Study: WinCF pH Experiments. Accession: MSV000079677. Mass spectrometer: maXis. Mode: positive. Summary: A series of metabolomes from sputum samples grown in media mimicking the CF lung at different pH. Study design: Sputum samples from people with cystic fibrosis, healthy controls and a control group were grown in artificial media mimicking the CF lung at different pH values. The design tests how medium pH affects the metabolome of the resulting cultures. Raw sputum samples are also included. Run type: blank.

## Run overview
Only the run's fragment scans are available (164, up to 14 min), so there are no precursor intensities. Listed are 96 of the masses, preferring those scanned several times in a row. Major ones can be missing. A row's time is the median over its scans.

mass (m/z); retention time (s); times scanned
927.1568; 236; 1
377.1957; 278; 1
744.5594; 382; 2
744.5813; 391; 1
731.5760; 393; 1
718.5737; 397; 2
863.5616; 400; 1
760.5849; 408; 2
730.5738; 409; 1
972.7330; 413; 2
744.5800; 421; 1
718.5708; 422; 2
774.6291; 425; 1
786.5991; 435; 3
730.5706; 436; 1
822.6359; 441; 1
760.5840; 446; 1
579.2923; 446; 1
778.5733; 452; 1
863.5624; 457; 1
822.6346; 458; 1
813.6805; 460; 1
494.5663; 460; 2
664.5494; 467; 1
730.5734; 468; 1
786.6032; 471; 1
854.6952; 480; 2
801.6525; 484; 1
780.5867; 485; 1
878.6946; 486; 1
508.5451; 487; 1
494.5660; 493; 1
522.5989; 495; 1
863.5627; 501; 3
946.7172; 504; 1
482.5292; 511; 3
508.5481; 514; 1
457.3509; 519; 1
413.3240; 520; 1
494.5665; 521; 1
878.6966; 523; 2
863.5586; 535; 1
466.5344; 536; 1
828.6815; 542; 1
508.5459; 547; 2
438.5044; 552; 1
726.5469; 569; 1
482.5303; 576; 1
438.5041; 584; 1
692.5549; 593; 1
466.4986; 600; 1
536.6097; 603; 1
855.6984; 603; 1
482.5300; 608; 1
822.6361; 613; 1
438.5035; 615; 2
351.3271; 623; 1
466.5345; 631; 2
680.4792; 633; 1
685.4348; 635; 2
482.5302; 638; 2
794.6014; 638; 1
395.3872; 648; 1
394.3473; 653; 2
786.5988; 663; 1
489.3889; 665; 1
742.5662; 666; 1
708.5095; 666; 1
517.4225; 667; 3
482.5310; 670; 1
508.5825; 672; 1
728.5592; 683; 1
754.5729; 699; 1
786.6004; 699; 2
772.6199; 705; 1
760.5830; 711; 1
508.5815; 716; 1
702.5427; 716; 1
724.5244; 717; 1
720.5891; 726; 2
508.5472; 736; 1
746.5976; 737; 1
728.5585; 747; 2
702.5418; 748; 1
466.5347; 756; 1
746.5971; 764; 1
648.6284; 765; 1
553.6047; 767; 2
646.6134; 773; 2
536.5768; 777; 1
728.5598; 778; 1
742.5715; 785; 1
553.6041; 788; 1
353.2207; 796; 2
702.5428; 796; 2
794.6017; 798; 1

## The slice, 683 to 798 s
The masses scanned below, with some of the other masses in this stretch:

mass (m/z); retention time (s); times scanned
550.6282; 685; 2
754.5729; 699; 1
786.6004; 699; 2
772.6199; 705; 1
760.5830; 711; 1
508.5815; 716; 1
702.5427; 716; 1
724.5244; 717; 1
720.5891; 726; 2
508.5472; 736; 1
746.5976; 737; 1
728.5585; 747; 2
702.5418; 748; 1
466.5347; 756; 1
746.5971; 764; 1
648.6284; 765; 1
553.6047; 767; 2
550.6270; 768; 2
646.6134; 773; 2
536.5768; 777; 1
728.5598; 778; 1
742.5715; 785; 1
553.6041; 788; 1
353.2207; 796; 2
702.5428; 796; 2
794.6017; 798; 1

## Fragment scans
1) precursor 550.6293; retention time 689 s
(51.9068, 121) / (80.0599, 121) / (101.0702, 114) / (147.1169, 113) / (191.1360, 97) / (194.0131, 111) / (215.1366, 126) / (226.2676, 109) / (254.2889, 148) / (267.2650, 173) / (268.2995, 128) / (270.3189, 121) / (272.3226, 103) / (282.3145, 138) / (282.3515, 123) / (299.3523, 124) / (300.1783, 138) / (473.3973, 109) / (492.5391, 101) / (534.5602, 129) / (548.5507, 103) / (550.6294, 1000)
Best ion formula, uncertain: C38H80N+. Some main peaks are unassigned, so the spectrum may be mixed.

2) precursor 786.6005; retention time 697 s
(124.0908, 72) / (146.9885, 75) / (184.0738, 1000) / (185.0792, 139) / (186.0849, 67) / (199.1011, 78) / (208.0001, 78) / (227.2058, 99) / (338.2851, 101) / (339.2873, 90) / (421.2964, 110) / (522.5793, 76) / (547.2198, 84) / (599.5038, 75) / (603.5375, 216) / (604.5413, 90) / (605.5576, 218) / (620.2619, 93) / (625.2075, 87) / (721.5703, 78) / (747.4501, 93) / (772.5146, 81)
Level 3: PC 36:2 | C44H84NO8P | [M+H]+.
Peak formulas, by exact mass: m/z 208.0001 C5H7NO6P+; m/z 338.2851 C24H36N+; m/z 339.2873 C21H39O3+; m/z 421.2964 C25H41O5+; m/z 721.5703 C40H82O8P+ loss of C4H3N

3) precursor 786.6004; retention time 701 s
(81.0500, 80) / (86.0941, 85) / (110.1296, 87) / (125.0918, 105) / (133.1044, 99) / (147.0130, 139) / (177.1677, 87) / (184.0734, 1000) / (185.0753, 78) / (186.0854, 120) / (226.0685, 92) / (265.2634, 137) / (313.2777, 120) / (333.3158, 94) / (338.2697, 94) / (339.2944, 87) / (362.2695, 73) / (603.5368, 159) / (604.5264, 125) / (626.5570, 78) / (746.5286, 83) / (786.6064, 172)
[M+H]+ of PC 36:2, C44H84NO8P (rule-based lipid annotation).
Peak formulas, by exact mass: m/z 313.2777 C22H35N+•; m/z 333.3158 C23H41O+; m/z 338.2697 C20H36NO3+; m/z 362.2695 C22H36NO3+; m/z 786.6064 C44H85NO8P+ precursor

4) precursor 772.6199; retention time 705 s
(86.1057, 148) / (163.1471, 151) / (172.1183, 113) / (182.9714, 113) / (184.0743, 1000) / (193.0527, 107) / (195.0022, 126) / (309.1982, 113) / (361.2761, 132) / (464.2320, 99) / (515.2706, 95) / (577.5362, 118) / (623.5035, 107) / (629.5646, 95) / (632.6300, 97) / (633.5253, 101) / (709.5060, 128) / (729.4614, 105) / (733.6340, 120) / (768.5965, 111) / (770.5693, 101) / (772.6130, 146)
[M+H]+ of PC O-36:2, C44H86NO7P (rule-based lipid annotation). Only the total of carbons and double bonds is known.
Peak formulas, by exact mass: m/z 163.1471 C12H19+; m/z 361.2761 C26H35N+•; m/z 577.5362 C41H69O+; m/z 629.5646 C38H78O4P+; m/z 632.6300 C42H82NO2+; m/z 633.5253 C36H74O6P+; m/z 772.6130 C44H87NO7P+ precursor

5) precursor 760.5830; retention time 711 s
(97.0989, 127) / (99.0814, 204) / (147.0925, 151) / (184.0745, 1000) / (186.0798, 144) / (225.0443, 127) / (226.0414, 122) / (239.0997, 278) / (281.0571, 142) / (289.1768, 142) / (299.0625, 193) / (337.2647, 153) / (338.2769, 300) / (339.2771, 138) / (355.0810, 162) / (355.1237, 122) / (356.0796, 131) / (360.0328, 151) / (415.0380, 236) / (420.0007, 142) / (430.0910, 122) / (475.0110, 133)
Fragments are those of a phosphatidylcholine. Mass fits PC 34:1, C42H82NO8P, as [M+H]+. Only the total of carbons and double bonds is known.
Peak formulas, by exact mass: m/z 99.0814 C6H11O+; m/z 281.0571 C13H14O5P+

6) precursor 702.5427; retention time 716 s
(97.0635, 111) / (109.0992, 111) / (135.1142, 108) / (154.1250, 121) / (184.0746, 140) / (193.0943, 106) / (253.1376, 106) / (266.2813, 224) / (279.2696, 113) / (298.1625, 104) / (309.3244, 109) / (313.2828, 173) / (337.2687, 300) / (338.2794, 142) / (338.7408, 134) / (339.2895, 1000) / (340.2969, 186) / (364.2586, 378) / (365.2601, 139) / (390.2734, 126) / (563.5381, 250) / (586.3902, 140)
Ion formula C39H77NO7P+; adduct and structure open. Estimated probability 0.97. Likely class: Glycerophospholipids.
Peak formulas, by exact mass: m/z 279.2696 C19H35O+; m/z 338.2794 C17H41NO3P+; m/z 339.2895 C21H39O3+; m/z 364.2586 C18H39NO4P+; m/z 563.5381 C37H71O3+

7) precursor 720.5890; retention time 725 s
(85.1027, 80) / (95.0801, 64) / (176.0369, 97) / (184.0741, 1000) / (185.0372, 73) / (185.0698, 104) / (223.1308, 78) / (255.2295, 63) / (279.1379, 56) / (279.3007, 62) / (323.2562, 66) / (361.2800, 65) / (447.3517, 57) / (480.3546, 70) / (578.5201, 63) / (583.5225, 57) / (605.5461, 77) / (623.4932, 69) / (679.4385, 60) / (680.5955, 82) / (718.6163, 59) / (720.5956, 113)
[M+H]+ of PC O-32:0, C40H82NO7P (rule-based lipid annotation).
Peak formulas, by exact mass: m/z 323.2562 C20H35O3+; m/z 583.5225 C36H72O3P+; m/z 605.5461 C39H73O4+; m/z 720.5956 C40H83NO7P+ precursor

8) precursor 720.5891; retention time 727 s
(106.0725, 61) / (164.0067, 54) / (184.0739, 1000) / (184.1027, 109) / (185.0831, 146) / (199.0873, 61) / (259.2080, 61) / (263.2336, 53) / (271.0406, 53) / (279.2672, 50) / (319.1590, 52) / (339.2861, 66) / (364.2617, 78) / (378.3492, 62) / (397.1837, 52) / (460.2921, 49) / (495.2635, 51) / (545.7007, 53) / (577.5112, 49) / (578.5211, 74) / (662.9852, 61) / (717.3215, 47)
Lipid: PC O-32:0 (C40H82NO7P, [M+H]+).
Peak formulas, by exact mass: m/z 185.0831 C12H11NO+•; m/z 279.2672 C19H35O+

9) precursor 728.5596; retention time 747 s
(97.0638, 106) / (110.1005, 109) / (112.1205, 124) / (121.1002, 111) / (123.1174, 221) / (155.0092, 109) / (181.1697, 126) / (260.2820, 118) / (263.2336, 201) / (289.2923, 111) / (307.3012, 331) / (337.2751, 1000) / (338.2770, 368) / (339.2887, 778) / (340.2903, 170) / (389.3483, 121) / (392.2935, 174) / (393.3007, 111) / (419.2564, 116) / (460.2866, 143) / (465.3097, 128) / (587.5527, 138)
Ion formula C41H79NO7P+; adduct and structure open. Estimated probability 1.00. Likely class: Glycerophospholipids.
Peak formulas, by exact mass: m/z 97.0638 C6H9O+; m/z 121.1002 C9H13+; m/z 123.1174 C9H15+; m/z 155.0092 C3H8O5P+; m/z 307.3012 C21H39O+; m/z 337.2751 C21H37O3+; m/z 339.2887 C21H39O3+; m/z 393.3007 C24H41O4+; m/z 419.2564 C21H40O6P+; m/z 587.5527 C36H76O3P+

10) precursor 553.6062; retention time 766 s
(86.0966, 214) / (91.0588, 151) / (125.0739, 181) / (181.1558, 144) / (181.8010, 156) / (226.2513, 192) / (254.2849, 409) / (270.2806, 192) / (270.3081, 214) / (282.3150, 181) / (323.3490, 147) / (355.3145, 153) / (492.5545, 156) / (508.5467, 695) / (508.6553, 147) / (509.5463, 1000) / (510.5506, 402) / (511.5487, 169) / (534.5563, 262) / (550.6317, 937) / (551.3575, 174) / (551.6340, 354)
Losses from the precursor: C2H7N to 508.5467. Fragments with one fitting formula: 86.0966 C5H12N+.

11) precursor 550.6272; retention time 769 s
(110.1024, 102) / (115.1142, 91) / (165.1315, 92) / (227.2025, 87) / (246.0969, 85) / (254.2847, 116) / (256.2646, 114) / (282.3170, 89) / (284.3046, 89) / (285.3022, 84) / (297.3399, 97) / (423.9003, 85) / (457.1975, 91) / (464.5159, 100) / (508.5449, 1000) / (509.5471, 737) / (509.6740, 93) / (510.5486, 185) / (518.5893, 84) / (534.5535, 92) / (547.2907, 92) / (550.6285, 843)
Best ion formula, uncertain: C38H80N+. Some main peaks are unassigned, so the spectrum may be mixed.

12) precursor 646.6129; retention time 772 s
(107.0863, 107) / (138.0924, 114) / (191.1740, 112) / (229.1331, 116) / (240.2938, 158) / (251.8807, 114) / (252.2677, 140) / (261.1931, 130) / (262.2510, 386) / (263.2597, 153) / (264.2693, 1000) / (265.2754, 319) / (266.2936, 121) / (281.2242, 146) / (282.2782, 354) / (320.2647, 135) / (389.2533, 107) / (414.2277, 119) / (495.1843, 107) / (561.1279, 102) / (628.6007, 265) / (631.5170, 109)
Fragments are those of a ceramide. Mass fits Cer 42:3;O2, C42H79NO3, as [M+H]+.
Peak formulas, by exact mass: m/z 107.0863 C8H11+; m/z 252.2677 C17H34N+; m/z 262.2510 C18H32N+; m/z 264.2693 C18H34N+; m/z 281.2242 C21H29+; m/z 282.2782 C18H36NO+; m/z 628.6007 C42H78NO2+ loss of H2O

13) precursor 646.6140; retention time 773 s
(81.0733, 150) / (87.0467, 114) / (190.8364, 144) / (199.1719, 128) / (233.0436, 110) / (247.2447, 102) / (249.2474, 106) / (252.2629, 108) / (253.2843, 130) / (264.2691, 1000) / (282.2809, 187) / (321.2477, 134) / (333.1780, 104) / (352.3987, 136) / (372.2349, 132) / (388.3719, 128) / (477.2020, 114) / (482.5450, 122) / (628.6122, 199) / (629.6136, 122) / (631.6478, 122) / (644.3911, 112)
Level 3: Cer 18:1;O2/24:2 | C42H79NO3 | [M+H]+.
Peak formulas, by exact mass: m/z 264.2691 C18H34N+; m/z 388.3719 C27H48O+•; m/z 629.6136 C42H79NO2+•

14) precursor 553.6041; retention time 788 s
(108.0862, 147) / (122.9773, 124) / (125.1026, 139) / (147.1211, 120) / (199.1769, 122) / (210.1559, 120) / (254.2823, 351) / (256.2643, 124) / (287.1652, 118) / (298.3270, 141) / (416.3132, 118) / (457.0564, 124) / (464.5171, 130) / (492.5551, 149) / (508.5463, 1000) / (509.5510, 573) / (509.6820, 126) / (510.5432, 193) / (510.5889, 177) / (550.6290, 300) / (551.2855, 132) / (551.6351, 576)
Losses from the precursor: C2H7N to 508.5463.

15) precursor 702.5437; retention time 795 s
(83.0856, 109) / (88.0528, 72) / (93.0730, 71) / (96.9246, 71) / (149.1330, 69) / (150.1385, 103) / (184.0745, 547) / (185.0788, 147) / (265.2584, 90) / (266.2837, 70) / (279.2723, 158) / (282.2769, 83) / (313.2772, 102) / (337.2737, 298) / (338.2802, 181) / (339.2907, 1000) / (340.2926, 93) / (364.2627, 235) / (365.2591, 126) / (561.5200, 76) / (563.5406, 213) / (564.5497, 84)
Ion formula C39H77NO7P+; adduct and structure open. Estimated probability 0.99. Likely class: Glycerophospholipids.
Peak formulas, by exact mass: m/z 83.0856 C6H11+; m/z 149.1330 C11H17+; m/z 266.2837 C18H36N+; m/z 313.2772 C22H35N+•; m/z 337.2737 C21H37O3+; m/z 338.2802 C17H41NO3P+; m/z 339.2907 C21H39O3+; m/z 561.5200 C37H69O3+; m/z 563.5406 C37H71O3+

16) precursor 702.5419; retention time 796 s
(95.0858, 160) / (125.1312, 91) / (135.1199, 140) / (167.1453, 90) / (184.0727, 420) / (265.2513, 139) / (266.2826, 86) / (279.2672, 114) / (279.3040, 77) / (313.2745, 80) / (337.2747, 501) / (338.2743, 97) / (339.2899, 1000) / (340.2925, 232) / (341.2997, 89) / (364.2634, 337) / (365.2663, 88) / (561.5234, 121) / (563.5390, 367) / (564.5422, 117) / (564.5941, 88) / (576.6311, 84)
Ion formula C39H77NO7P+; adduct and structure open. Estimated probability 0.98.
Peak formulas, by exact mass: m/z 95.0858 C7H11+; m/z 265.2513 C18H33O+; m/z 266.2826 C18H36N+; m/z 279.2672 C19H35O+; m/z 279.3040 C20H39+; m/z 313.2745 C19H37O3+; m/z 337.2747 C21H37O3+; m/z 339.2899 C21H39O3+; m/z 364.2634 C25H34NO+; m/z 561.5234 C37H69O3+; m/z 563.5390 C37H71O3+

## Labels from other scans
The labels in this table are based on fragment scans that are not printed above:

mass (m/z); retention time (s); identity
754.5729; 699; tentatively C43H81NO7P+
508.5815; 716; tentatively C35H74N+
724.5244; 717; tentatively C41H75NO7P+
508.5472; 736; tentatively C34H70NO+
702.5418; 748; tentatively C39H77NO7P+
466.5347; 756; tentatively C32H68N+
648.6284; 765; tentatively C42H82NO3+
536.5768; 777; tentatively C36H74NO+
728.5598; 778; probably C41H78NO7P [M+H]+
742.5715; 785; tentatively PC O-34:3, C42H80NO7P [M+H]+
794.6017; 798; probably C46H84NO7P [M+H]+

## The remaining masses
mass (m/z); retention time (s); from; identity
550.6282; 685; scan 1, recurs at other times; tentatively C38H80N+ (the spectrum may be mixed) (perhaps background, or a peak's tail)
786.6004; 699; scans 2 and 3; PC 36:2, C44H84NO8P [M+H]+
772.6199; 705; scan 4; PC O-36:2, C44H86NO7P [M+H]+
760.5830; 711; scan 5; PC 34:1, C42H82NO8P [M+H]+
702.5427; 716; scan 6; C39H77NO7P+
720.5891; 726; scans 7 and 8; PC O-32:0, C40H82NO7P [M+H]+
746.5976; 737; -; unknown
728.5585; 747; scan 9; C41H79NO7P+
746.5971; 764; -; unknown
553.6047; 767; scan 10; unknown
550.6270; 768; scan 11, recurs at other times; tentatively C38H80N+ (the spectrum may be mixed) (perhaps background, or a peak's tail)
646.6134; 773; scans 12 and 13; Cer 42:3;O2, C42H79NO3 [M+H]+
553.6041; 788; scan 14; unknown
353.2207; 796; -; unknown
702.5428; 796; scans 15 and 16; C39H77NO7P+